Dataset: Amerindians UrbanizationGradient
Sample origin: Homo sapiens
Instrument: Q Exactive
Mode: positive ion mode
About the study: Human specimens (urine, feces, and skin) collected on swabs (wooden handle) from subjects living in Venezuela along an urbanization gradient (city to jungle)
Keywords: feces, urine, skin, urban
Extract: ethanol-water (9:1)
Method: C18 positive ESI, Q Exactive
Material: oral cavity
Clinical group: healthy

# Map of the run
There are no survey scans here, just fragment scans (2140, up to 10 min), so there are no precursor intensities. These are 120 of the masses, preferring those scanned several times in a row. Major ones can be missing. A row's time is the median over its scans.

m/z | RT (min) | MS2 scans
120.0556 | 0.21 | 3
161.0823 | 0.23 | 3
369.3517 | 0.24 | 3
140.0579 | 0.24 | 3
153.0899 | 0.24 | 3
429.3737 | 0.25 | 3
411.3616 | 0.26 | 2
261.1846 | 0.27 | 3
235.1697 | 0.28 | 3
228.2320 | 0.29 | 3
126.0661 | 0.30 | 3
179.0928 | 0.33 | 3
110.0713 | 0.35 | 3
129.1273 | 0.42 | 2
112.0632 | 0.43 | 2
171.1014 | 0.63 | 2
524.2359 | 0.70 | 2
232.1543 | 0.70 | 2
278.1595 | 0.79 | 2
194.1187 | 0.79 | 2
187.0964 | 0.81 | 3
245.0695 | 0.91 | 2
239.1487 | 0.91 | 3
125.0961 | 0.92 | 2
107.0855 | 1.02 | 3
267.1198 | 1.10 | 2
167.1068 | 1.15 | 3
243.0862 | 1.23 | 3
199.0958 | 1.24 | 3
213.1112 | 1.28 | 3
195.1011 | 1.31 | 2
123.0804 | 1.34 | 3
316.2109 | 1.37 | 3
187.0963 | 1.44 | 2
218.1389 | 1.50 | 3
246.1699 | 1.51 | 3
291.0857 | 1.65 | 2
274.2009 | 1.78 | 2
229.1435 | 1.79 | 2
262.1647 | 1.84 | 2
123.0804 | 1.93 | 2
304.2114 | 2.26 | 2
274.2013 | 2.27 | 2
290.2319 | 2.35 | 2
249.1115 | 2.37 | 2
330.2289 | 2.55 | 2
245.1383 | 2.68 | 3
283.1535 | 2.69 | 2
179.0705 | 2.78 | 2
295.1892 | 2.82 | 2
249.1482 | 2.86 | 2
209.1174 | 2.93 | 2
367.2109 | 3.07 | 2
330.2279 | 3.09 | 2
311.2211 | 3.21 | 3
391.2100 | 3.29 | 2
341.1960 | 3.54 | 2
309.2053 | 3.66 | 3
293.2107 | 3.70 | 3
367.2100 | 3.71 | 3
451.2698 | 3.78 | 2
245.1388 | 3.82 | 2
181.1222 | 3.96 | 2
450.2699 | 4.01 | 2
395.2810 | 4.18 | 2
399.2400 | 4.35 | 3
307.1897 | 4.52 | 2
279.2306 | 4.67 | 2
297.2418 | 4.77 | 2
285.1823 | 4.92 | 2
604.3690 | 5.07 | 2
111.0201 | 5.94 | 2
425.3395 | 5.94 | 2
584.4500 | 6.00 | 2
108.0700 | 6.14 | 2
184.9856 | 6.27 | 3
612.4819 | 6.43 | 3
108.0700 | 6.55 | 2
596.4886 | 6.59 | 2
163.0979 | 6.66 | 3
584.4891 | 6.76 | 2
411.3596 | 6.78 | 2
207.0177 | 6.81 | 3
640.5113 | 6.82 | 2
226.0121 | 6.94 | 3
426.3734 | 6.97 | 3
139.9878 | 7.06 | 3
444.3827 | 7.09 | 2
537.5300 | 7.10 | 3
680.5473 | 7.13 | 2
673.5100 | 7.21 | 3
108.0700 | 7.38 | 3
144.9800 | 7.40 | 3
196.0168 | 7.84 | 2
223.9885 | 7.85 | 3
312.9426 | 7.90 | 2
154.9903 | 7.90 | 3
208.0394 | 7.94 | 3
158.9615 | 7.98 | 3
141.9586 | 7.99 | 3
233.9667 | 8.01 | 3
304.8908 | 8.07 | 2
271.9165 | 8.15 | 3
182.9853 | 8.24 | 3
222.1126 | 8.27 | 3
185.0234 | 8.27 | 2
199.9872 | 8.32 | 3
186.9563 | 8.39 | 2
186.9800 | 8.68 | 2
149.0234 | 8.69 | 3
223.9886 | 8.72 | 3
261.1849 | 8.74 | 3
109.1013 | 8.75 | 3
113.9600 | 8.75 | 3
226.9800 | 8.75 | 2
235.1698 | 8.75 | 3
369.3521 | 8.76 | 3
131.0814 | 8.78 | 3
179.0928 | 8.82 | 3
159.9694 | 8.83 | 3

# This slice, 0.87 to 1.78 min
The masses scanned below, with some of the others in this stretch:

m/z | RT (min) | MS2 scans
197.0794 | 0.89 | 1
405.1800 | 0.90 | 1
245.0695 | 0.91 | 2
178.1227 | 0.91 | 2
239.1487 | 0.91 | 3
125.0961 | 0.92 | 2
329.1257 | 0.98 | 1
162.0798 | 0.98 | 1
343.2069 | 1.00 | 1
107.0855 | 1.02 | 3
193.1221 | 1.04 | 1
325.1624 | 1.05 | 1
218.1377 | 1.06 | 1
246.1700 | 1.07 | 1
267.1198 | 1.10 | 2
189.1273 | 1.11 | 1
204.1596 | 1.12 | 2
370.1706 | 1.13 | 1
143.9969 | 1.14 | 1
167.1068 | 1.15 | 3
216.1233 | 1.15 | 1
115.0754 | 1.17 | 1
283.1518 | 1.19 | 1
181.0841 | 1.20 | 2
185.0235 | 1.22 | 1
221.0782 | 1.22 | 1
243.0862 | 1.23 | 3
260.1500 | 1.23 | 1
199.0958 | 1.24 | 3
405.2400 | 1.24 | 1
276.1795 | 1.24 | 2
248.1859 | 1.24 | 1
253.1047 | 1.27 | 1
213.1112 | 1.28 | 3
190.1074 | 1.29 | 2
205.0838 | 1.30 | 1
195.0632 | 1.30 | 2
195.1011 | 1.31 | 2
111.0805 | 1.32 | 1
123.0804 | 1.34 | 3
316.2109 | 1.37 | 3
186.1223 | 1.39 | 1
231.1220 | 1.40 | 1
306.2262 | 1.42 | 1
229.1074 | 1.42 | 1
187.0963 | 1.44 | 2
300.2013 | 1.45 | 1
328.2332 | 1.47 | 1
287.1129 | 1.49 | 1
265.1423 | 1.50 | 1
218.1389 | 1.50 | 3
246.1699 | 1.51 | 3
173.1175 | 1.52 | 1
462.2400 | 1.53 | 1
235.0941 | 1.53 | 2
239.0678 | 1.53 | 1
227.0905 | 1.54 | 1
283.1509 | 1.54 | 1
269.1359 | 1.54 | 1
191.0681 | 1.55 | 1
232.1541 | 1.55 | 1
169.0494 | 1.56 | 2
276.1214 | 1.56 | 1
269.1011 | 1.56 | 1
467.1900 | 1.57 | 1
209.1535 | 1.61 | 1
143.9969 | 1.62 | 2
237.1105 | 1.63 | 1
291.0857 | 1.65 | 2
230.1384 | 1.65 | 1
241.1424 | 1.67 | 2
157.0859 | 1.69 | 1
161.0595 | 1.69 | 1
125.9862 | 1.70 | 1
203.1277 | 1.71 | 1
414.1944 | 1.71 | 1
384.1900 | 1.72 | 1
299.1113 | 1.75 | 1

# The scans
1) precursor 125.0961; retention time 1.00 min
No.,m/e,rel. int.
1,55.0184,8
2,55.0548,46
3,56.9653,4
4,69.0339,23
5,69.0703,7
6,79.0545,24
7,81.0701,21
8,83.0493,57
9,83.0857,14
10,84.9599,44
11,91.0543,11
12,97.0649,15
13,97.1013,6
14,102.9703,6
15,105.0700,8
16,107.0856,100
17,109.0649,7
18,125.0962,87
Ion formula probably C8H13O+. Estimated probability 0.89.
Peak assignments:
  109.0649: C7H9O+ loss of CH4
  107.0856: C8H11+ loss of H2O
  97.1013: C7H13+ loss of CO
  97.0649: C6H9O+ loss of C2H4
  91.0543: C7H7+
  83.0857: C6H11+ loss of C2H2O
  83.0493: C5H7O+ loss of C3H6
  81.0701: C6H9+ loss of C2H4O
  79.0545: C6H7+ loss of C2H6O
  69.0703: C5H9+ loss of C3H4O
  69.0339: C4H5O+ loss of C4H8
  55.0548: C4H7+ loss of C4H6O
  55.0184: C3H3O+ loss of C5H10

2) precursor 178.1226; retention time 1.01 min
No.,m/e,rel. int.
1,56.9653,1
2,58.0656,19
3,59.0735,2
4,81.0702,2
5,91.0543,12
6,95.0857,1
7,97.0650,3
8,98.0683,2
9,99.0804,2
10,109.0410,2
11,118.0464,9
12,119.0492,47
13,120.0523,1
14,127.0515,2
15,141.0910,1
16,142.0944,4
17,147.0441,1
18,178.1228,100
Ion formula C11H16NO+; adduct and structure open. Estimated probability 1.00.
Peak assignments:
  178.1228: C11H16NO+ precursor
  119.0492: C8H7O+ loss of C3H9N
  99.0804: C6H11O+ loss of C5H5N
  97.0650: C6H9O+ loss of C5H7N
  91.0543: C7H7+ loss of C4H9NO
  81.0702: C6H9+ loss of C5H7NO
  58.0656: C3H8N+
Possible structures for C11H16NO [M]+ (probability):
  (3-formylphenyl)methyl-trimethylazanium, C[N+](C)(C)Cc1cccc(C=O)c1 29%
  (2-formylphenyl)methyl-trimethylazanium, C[N+](C)(C)Cc1ccccc1C=O 27%
  trimethyl(phenacyl)azanium, C[N+](C)(C)CC(=O)c1ccccc1 16%
  (4-formylphenyl)methyl-trimethylazanium, C[N+](C)(C)Cc1ccc(C=O)cc1 4%
  none of these 24%

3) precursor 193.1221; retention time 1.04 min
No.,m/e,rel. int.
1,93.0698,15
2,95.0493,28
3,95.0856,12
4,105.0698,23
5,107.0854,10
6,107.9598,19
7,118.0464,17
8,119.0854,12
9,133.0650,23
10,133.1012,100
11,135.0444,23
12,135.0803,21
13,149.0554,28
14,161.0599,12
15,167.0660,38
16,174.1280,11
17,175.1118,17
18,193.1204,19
Ion formula C12H17O2+; adduct and structure open. Estimated probability 1.00.
Peak assignments:
  193.1204: C12H17O2+ precursor
  175.1118: C12H15O+ loss of H2O
  135.0444: C8H7O2+ loss of C4H10
  133.0650: C9H9O+ loss of C3H8O
  119.0854: C9H11+ loss of C3H6O2
  107.0854: C8H11+ loss of C4H6O2
  105.0698: C8H9+ loss of C4H8O2
  95.0856: C7H11+ loss of C5H6O2
  95.0493: C6H7O+ loss of C6H10O
  93.0698: C7H9+
Possible structures (probability):
  Jasmonic acid, CCC=CCC1C(=O)CCC1CC(=O)O as [M+H-H2O]+ 7%
  CC(=O)OC1=C(C)CC2CCC3CC123 as [M+H]+ 4%
  none of these 89%

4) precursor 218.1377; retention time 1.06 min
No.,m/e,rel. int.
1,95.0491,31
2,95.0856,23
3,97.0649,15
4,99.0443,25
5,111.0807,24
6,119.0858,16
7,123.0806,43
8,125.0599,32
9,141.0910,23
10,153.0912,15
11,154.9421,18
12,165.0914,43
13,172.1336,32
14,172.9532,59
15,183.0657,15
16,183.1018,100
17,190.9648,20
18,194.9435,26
Ion formula C10H20NO4+; adduct and structure open. Estimated probability 1.00.
Peak assignments:
  183.1018: C10H15O3+ loss of H2O + NH3
  172.1336: C9H18NO2+ loss of CH2O2
  165.0914: C10H13O2+ loss of 2 H2O + NH3
  153.0912: C9H13O2+
  141.0910: C8H13O2+ loss of C2H7NO2
  125.0599: C7H9O2+
  119.0858: C9H11+
  111.0807: C7H11O+
  99.0443: C5H7O2+
  97.0649: C6H9O+
  95.0856: C7H11+
  95.0491: C6H7O+

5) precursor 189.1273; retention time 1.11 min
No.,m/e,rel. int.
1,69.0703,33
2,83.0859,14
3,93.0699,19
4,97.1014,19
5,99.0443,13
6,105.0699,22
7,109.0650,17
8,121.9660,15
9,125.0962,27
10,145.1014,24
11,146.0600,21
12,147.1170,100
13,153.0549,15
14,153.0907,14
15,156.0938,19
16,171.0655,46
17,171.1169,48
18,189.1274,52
Ion formula C13H17O+; adduct and structure open. Estimated probability 0.99.
Peak assignments:
  189.1274: C13H17O+ precursor
  171.1169: C13H15+ loss of H2O
  156.0938: C12H12+•
  147.1170: C11H15+ loss of C2H2O
  145.1014: C11H13+ loss of C2H4O
  109.0650: C7H9O+ loss of C6H8
  105.0699: C8H9+ loss of C5H8O
  97.1014: C7H13+ loss of C6H4O
  93.0699: C7H9+ loss of C6H8O
  83.0859: C6H11+
  69.0703: C5H9+

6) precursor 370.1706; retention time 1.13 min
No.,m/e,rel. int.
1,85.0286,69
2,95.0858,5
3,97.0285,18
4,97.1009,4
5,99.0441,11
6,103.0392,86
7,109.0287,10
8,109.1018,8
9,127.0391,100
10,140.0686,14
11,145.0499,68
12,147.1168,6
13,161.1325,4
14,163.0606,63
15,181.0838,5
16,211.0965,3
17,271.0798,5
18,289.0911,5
C14H28NO10+; most likely C14H24O10 as [M+NH4]+. No structure assigned. Estimated probability 0.99. Class: Saccharolipids.
Peak assignments:
  289.0911: C12H17O8+
  163.0606: C6H11O5+
  161.1325: C12H17+
  147.1168: C11H15+
  145.0499: C6H9O4+
  127.0391: C6H7O3+
  109.1018: C8H13+
  109.0287: C6H5O2+
  103.0392: C4H7O3+
  99.0441: C5H7O2+
  97.0285: C5H5O2+
  95.0858: C7H11+
  85.0286: C4H5O2+
Possible structures for C14H24O10 [M+NH4]+ (probability):
  CCOC1OC(COC(=O)CC(C)(O)CC(=O)O)C(O)C(O)C1O 23%
  CCOC1OC(CO)C(OC(=O)CC(C)(O)CC(=O)O)C(O)C1O 7%
  none of these 70%

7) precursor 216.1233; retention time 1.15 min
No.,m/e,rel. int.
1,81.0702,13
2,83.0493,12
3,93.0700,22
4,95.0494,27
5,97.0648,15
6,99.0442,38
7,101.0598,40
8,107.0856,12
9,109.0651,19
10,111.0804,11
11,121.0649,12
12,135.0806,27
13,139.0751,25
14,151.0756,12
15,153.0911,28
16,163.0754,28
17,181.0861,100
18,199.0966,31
Ion formula C10H18NO4+; adduct and structure open. Estimated probability 1.00.
Peak assignments:
  199.0966: C10H15O4+ loss of NH3
  181.0861: C10H13O3+ loss of H2O + NH3
  163.0754: C10H11O2+ loss of 2 H2O + NH3
  153.0911: C9H13O2+ loss of CH5NO2
  151.0756: C9H11O2+
  139.0751: C8H11O2+ loss of C2H7NO2
  121.0649: C8H9O+
  111.0804: C7H11O+
  109.0651: C7H9O+
  107.0856: C8H11+
  101.0598: C5H9O2+
  99.0442: C5H7O2+
  97.0648: C6H9O+
  95.0494: C6H7O+
  93.0700: C7H9+
  83.0493: C5H7O+
  81.0702: C6H9+

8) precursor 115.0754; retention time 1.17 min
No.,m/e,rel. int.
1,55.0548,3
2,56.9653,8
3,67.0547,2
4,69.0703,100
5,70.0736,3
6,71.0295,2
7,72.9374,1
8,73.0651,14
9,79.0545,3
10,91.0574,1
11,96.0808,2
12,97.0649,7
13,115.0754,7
C6H11O2+; most likely C6H10O2 as [M+H]+. No structure assigned. Estimated probability 0.96. Class: Lactones.
Peak assignments:
  115.0754: C6H11O2+ precursor
  97.0649: C6H9O+ loss of H2O
  73.0651: C4H9O+ loss of C2H2O
  69.0703: C5H9+ loss of CH2O2
Possible structures for C6H10O2 [M+H]+ (probability):
  Caprolactone, O=C1CCCCCO1 27%
  5-Hexanolide, CC1CCCC(=O)O1 5%
  Gamma-Caprolactone, CCC1CCC(=O)O1 4%
  none of these 64%

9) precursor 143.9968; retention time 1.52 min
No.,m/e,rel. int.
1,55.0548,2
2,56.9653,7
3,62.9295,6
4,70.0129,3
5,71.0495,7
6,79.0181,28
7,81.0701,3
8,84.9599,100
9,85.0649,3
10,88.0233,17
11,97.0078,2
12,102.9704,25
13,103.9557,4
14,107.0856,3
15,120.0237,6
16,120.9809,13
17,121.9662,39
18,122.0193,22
Likely inorganic or metal-containing ion. Estimated probability 0.80.

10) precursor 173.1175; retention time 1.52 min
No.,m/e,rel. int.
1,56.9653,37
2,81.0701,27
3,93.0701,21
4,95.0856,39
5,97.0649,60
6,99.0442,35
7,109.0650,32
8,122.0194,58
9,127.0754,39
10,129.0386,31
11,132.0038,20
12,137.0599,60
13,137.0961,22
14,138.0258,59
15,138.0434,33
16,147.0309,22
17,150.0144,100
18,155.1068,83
C9H17O3+; most likely C9H16O3 as [M+H]+. No structure assigned. Estimated probability 0.85.
Peak assignments:
  155.1068: C9H15O2+ loss of H2O
  137.0961: C9H13O+ loss of 2 H2O
  127.0754: C7H11O2+ loss of C2H6O
  109.0650: C7H9O+
  99.0442: C5H7O2+ loss of C4H10O
  97.0649: C6H9O+ loss of C3H8O2
  95.0856: C7H11+ loss of C2H6O3
  93.0701: C7H9+
  81.0701: C6H9+ loss of C3H8O3

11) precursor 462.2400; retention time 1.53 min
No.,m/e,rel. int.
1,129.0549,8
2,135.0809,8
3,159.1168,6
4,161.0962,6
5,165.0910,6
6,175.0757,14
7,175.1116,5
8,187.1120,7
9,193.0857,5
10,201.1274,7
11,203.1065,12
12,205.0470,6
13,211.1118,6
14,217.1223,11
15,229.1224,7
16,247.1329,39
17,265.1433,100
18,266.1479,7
By mass alone: 159.1168 C12H15+, 129.0549 C6H9O3+. Formula: undetermined. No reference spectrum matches.

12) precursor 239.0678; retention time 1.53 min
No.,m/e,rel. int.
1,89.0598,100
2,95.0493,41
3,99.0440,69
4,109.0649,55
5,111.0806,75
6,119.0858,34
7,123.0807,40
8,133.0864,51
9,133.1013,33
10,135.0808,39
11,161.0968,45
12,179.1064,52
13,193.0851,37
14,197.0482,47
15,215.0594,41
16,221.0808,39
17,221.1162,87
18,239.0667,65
By mass alone: 119.0858 C9H11+, 89.0598 C4H9O2+. Possible markers: 89.0598 (polyethylene glycol unit). Formula: undetermined. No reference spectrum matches.

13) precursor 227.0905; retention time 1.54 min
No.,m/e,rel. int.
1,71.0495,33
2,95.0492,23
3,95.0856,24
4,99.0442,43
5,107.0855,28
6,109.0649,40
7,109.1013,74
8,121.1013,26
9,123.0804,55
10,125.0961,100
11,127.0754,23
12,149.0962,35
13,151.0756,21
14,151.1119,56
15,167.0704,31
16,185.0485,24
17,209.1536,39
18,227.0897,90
Neutral losses: C2H4O2 to 167.0704, C5H8O4 to 95.0492. Formula candidates: C11H15O5+, score 0.83. If right, neutral C11H14O5, [M+H]+. Assuming C11H15O5+: assigned ions: 167.0704 C9H11O3+, 151.0756 C9H11O2+, 149.0962 C10H13O+, 127.0754 C7H11O2+, 109.1013 C8H13+, 109.0649 C7H9O+, 107.0855 C8H11+, 99.0442 C5H7O2+, 95.0856 C7H11+, 95.0492 C6H7O+, 71.0495 C4H7O+. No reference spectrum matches.

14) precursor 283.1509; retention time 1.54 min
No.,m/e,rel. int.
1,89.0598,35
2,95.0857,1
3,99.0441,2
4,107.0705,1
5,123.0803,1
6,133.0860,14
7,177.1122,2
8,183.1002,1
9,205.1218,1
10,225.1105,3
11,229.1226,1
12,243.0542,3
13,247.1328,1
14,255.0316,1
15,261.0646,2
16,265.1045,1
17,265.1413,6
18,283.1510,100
Ion formula probably C13H24NaO5+. This scan alone may not settle the call. Estimated probability 0.82.
Peak assignments:
  283.1510: C13H24NaO5+ precursor
  265.1413: C13H22NaO4+ loss of H2O
  225.1105: C10H18NaO4+ loss of C3H6O
  177.1122: C8H17O4+
  99.0441: C5H7O2+
  89.0598: C4H9O2+

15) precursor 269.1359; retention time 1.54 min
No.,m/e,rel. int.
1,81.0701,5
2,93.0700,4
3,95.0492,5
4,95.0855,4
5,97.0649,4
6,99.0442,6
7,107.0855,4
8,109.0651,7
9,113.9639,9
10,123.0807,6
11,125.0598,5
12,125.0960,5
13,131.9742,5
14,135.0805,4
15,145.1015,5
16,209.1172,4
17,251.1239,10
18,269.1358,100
Ion formula C12H22NaO5+; adduct and structure open. Another ion of the same compound would help confirm this. Estimated probability 0.98.
Peak assignments:
  269.1358: C12H22NaO5+ precursor
  209.1172: C12H17O3+
  145.1015: C11H13+
  125.0598: C7H9O2+
  109.0651: C7H9O+
  107.0855: C8H11+
  99.0442: C5H7O2+
  97.0649: C6H9O+
  95.0855: C7H11+
  95.0492: C6H7O+
  93.0700: C7H9+
  81.0701: C6H9+

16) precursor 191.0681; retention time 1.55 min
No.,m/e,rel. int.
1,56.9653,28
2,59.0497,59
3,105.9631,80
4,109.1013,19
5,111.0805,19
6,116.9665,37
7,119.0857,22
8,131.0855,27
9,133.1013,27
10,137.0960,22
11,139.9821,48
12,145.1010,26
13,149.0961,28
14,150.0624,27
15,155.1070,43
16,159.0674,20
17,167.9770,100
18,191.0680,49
Ion formula probably C9H12NaO3+. This scan alone may not settle the call. Much of the strong signal is not assigned to this ion.

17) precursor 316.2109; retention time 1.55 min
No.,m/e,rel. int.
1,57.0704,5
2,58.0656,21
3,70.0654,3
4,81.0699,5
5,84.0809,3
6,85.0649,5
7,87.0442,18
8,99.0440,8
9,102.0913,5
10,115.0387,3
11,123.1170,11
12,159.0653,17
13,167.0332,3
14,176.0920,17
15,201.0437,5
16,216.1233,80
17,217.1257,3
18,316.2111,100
[M+H]+ of C16H29NO5; best candidate, uncertain: COC(=O)CCC(=O)OCCN1C(C)(C)CC(O)CC1(C)C. Estimated probability 0.61.
Peak assignments:
  316.2111: C16H30NO5+ precursor
  216.1233: C10H18NO4+
  176.0920: C7H14NO4+
  159.0653: C7H11O4+
  123.1170: C9H15+
  102.0913: C5H12NO+
  99.0440: C5H7O2+
  87.0442: C4H7O2+
  85.0649: C5H9O+
  81.0699: C6H9+
  58.0656: C3H8N+
  57.0704: C4H9+
Possible structures for C16H29NO5 [M+H]+ (probability):
  COC(=O)CCC(=O)OCCN1C(C)(C)CC(O)CC1(C)C 61%
  C=C(CC(=O)OC)OOCCN1C(C)(C)CC(O)CC1(C)C 6%
  COC(=O)CCC(=O)OCCN1C(C)(C)CCC(O)C1(C)C 3%
  none of these 30%

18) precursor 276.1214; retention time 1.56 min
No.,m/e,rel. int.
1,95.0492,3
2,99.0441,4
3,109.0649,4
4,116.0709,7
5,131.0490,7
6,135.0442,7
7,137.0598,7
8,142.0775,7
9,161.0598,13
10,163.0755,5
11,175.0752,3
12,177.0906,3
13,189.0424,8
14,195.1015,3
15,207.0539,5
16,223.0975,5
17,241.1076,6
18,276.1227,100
Reads as calcium adduct ion (CaC7H23N3O4Na+). Estimated probability 0.52.

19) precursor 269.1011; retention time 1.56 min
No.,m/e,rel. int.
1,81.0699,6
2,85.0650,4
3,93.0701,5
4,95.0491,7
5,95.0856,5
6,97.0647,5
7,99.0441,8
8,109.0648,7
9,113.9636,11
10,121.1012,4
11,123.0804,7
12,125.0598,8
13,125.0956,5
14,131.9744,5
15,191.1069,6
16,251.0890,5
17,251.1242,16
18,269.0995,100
Ion formula probably C11H18NaO6+. Another ion of the same compound would help confirm this. Estimated probability 0.85.
Peak assignments:
  269.0995: C11H18NaO6+ precursor
  251.0890: C11H16NaO5+ loss of H2O
  125.0598: C7H9O2+
  109.0648: C7H9O+
  99.0441: C5H7O2+
  97.0647: C6H9O+
  95.0856: C7H11+
  95.0491: C6H7O+
  93.0701: C7H9+
  85.0650: C5H9O+
  81.0699: C6H9+

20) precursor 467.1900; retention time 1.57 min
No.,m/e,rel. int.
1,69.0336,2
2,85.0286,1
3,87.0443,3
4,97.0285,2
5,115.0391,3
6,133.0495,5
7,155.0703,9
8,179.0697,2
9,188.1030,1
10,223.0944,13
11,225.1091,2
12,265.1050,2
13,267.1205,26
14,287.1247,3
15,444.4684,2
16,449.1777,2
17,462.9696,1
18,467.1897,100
Ion formula probably C21H32NaO10+. Estimated probability 0.73.
Peak assignments:
  467.1897: C21H32NaO10+ precursor
  449.1777: C21H30NaO9+ loss of H2O
  287.1247: C15H20NaO4+
  267.1205: C12H20NaO5+
  265.1050: C12H18NaO5+
  225.1091: C10H18NaO4+
  223.0944: C10H16NaO4+
  179.0697: C10H11O3+
  155.0703: C8H11O3+
  133.0495: C5H9O4+
  115.0391: C5H7O3+
  97.0285: C5H5O2+
  87.0443: C4H7O2+
  85.0286: C4H5O2+
  69.0336: C4H5O+

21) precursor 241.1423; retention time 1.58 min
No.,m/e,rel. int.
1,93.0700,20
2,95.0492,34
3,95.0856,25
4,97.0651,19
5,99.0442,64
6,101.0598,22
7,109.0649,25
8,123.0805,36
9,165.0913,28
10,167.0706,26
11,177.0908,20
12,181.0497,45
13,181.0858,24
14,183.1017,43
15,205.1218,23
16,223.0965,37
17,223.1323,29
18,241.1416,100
Neutral losses: H2O to 223.1323, 2 H2O to 205.1218, C6H10O4 to 95.0856. By mass alone: 97.0651 C6H9O+, 95.0856 C7H11+, 93.0700 C7H9+. Formula: undetermined. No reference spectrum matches.

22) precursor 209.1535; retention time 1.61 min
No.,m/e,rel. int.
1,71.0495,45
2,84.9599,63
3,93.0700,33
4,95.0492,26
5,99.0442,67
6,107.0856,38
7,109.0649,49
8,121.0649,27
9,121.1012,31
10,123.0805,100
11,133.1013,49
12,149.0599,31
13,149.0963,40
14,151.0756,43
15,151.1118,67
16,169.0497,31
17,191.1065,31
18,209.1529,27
C13H21O2+; most likely C13H20O2 as [M+H]+. No structure assigned. Estimated probability 0.84.
Peak assignments:
  209.1529: C13H21O2+ precursor
  151.1118: C10H15O+ loss of C3H6O
  151.0756: C9H11O2+ loss of C4H10
  149.0963: C10H13O+ loss of C3H8O
  121.0649: C8H9O+ loss of C5H12O
  109.0649: C7H9O+
  107.0856: C8H11+
  99.0442: C5H7O2+
  95.0492: C6H7O+
  93.0700: C7H9+
  71.0495: C4H7O+

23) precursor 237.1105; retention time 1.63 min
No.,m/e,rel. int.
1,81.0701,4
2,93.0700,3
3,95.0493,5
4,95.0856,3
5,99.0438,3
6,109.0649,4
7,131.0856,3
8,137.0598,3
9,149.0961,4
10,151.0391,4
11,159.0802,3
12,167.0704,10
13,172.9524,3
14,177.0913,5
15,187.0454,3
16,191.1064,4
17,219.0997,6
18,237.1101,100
Neutral losses: H2O to 219.0997. By mass alone: 131.0856 C10H11+, 95.0856 C7H11+, 93.0700 C7H9+, 81.0701 C6H9+. Formula: undetermined. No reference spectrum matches.

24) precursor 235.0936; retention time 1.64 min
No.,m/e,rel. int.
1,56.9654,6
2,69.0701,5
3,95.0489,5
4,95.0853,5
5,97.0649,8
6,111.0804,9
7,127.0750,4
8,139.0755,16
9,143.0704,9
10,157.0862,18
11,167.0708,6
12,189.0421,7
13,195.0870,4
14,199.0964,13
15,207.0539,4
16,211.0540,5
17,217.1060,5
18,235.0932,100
Ion formula probably C11H16NaO4+. Estimated probability 0.59.
Peak assignments:
  235.0932: C11H16NaO4+ precursor
  199.0964: C10H15O4+ loss of CHNa
  167.0708: C9H11O3+ loss of C2H5NaO
  157.0862: C8H13O3+ loss of C3H3NaO
  143.0704: C7H11O3+ loss of C4H5NaO
  139.0755: C8H11O2+ loss of C3H5NaO2
  127.0750: C7H11O2+
  111.0804: C7H11O+
  97.0649: C6H9O+
  95.0853: C7H11+
  95.0489: C6H7O+
  69.0701: C5H9+

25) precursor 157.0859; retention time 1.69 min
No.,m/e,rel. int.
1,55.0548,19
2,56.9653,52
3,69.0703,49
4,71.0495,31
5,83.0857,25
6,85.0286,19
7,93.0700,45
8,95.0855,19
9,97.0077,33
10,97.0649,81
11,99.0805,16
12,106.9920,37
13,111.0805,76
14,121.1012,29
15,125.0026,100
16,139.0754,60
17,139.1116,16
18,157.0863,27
C8H13O3+; most likely C8H12O3 as [M+H]+. No structure assigned. Estimated probability 0.92.
Peak assignments:
  157.0863: C8H13O3+ precursor
  139.0754: C8H11O2+ loss of H2O
  111.0805: C7H11O+ loss of CH2O2
  99.0805: C6H11O+ loss of C2H2O2
  97.0649: C6H9O+ loss of C2H4O2
  95.0855: C7H11+ loss of CH2O3
  93.0700: C7H9+ loss of CH2O2 + H2O
  85.0286: C4H5O2+ loss of C4H8O
  83.0857: C6H11+ loss of C2H2O3
  71.0495: C4H7O+ loss of C4H6O2
  69.0703: C5H9+ loss of C3H4O3
  55.0548: C4H7+

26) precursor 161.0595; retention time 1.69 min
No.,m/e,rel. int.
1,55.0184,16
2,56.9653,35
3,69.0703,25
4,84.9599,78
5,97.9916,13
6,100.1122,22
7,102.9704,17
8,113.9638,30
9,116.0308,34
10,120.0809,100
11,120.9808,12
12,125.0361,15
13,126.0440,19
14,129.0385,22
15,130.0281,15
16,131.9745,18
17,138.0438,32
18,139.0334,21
By mass alone: 69.0703 C5H9+, 55.0184 C3H3O+. Formula: undetermined. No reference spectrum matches.

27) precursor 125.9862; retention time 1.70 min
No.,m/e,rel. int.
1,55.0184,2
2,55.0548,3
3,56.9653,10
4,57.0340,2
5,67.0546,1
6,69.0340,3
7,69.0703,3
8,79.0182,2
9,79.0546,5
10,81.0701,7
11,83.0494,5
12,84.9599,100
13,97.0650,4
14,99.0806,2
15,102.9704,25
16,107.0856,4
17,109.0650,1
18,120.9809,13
Reads as calcium adduct ion (CaC3H4NO2+). Estimated probability 0.65.

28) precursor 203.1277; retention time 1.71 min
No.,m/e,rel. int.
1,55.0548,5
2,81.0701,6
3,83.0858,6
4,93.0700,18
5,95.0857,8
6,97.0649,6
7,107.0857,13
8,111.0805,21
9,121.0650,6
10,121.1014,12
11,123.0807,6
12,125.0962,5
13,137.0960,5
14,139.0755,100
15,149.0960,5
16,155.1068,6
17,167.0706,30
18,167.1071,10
Tentatively Sebacic acid, O=C(O)CCCCCCCCC(=O)O or a related isomer (C10H18O4, [M+H]+). Estimated probability 0.51.
Peak assignments:
  167.1071: C10H15O2+ loss of 2 H2O
  155.1068: C9H15O2+ loss of CH4O2
  149.0960: C10H13O+ loss of 3 H2O
  139.0755: C8H11O2+
  137.0960: C9H13O+
  121.0650: C8H9O+
  111.0805: C7H11O+ loss of C3H8O3
  107.0857: C8H11+
  97.0649: C6H9O+
  95.0857: C7H11+
  93.0700: C7H9+
  83.0858: C6H11+
  81.0701: C6H9+
  55.0548: C4H7+
Possible structures for C10H18O4 [M+H]+ (probability):
  Sebacic acid, O=C(O)CCCCCCCCC(=O)O 42%
  none of these 58%

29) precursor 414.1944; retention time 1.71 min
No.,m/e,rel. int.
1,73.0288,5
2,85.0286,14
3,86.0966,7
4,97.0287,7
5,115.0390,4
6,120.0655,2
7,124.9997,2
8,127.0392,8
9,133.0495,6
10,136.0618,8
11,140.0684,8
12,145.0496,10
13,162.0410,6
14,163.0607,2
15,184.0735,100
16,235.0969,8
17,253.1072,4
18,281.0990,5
By mass alone: 97.0287 C5H5O2+, 86.0966 C5H12N+, 85.0286 C4H5O2+. Formula: undetermined. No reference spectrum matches.

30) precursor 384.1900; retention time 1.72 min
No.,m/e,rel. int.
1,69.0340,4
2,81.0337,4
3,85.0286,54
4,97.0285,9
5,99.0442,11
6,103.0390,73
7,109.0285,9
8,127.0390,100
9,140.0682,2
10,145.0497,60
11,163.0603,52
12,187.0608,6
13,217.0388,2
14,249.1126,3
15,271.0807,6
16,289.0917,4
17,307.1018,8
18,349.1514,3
By mass alone: 103.0390 C4H7O3+, 85.0286 C4H5O2+. Formula: undetermined. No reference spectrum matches.

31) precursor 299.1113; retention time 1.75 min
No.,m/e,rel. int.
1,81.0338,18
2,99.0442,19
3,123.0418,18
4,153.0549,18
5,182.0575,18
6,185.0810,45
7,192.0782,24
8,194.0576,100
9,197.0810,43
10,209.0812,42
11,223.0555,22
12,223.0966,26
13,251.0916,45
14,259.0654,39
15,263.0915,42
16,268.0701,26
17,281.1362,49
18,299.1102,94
Ion formula probably C14H19O7+. This scan alone may not settle the call. Estimated probability 0.86.
Peak assignments:
  299.1102: C14H19O7+ precursor
  263.0915: C14H15O5+ loss of 2 H2O
  251.0916: C13H15O5+ loss of CH4O2
  223.0966: C12H15O4+ loss of C2H4O3
  209.0812: C11H13O4+ loss of C3H6O3
  197.0810: C10H13O4+
  194.0576: C10H10O4+•
  192.0782: C11H12O3+•
  185.0810: C9H13O4+
  182.0575: C9H10O4+•
  153.0549: C8H9O3+
  99.0442: C5H7O2+
  81.0338: C5H5O+

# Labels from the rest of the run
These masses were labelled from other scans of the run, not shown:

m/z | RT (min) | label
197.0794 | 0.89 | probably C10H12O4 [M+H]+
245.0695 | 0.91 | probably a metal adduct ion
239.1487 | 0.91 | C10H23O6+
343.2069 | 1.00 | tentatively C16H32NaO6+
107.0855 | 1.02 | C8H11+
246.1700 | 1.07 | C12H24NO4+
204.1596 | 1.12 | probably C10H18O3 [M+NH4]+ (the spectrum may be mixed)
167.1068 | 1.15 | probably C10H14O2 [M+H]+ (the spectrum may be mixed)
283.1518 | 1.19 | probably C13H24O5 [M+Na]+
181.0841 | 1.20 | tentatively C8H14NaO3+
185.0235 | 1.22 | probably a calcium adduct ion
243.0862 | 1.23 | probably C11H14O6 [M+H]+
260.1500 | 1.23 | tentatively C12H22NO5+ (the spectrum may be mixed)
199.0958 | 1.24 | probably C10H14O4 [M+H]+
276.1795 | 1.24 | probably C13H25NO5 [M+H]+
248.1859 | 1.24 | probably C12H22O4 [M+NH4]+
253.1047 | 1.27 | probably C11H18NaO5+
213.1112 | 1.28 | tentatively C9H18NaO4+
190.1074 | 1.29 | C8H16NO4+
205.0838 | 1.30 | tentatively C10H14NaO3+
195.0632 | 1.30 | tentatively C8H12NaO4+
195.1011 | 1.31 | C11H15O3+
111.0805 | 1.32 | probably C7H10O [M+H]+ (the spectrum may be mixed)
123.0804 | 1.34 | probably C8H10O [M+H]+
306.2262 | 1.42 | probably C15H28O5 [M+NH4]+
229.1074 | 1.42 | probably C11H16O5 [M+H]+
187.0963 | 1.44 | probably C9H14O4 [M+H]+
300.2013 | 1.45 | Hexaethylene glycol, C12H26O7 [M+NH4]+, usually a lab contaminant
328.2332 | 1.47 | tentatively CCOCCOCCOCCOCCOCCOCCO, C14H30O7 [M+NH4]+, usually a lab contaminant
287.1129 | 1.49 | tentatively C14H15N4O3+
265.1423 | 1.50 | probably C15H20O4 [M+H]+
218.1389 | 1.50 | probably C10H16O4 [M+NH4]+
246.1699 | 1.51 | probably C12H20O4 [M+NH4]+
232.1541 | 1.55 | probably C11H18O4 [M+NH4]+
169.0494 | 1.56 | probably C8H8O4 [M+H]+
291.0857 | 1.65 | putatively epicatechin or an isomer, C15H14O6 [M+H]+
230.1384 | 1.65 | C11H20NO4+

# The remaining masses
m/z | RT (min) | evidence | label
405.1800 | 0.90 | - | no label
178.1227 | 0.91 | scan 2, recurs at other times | C11H16NO+ (perhaps background, or a peak's tail)
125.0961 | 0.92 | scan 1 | tentatively C8H13O+
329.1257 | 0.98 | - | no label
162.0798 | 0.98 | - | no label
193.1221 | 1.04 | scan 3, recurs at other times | C12H17O2+ (perhaps background, or a peak's tail)
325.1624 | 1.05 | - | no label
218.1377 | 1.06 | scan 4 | C10H20NO4+
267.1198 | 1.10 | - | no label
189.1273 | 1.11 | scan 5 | C13H17O+
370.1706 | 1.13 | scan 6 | probably C14H24O10 [M+NH4]+
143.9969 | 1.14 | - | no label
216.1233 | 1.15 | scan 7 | C10H18NO4+
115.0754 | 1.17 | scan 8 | probably C6H10O2 [M+H]+
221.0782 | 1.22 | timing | probably [M+Na]+ of the molecule that gives 199.0958 (C10H14O4)
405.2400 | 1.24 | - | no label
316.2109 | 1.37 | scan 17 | tentatively COC(=O)CCC(=O)OCCN1C(C)(C)CC(O)CC1(C)C, C16H29NO5 [M+H]+, usually a lab contaminant
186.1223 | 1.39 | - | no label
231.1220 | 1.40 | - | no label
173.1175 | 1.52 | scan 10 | probably C9H16O3 [M+H]+
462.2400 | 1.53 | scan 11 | no label
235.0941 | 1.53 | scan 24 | tentatively C11H16NaO4+
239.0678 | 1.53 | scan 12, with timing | probably [M+K]+ of the molecule that gives 218.1389 (C10H16O4)
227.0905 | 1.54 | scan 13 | no label
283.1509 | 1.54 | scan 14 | tentatively C13H24NaO5+
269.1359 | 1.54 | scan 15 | probably C12H22NaO5+
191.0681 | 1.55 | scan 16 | tentatively C9H12NaO3+ (the spectrum may be mixed)
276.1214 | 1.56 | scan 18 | probably a calcium adduct ion
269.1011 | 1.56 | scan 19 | tentatively C11H18NaO6+
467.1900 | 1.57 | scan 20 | tentatively C21H32NaO10+
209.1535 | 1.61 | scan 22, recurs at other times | probably C13H20O2 [M+H]+ (perhaps background, or a peak's tail)
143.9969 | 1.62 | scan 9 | probably an inorganic or metal-containing ion
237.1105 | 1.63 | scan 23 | no label
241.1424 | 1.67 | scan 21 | no label
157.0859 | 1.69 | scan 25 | probably C8H12O3 [M+H]+
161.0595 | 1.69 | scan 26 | no label
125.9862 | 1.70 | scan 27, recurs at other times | probably a calcium adduct ion (perhaps background, or a peak's tail)
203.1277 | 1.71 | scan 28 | tentatively Sebacic acid or an isomer, C10H18O4 [M+H]+
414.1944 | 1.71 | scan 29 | no label
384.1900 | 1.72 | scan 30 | no label
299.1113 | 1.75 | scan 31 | tentatively C14H19O7+

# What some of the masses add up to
- At 1.24 min, 2 masses probably come from one molecule, C10H14O4: 199.0958 [M+H]+ and 221.0782 [M+Na]+.
- At 1.50 min, 2 masses probably come from one molecule, C10H16O4: 218.1389 [M+NH4]+ and 239.0678 [M+K]+.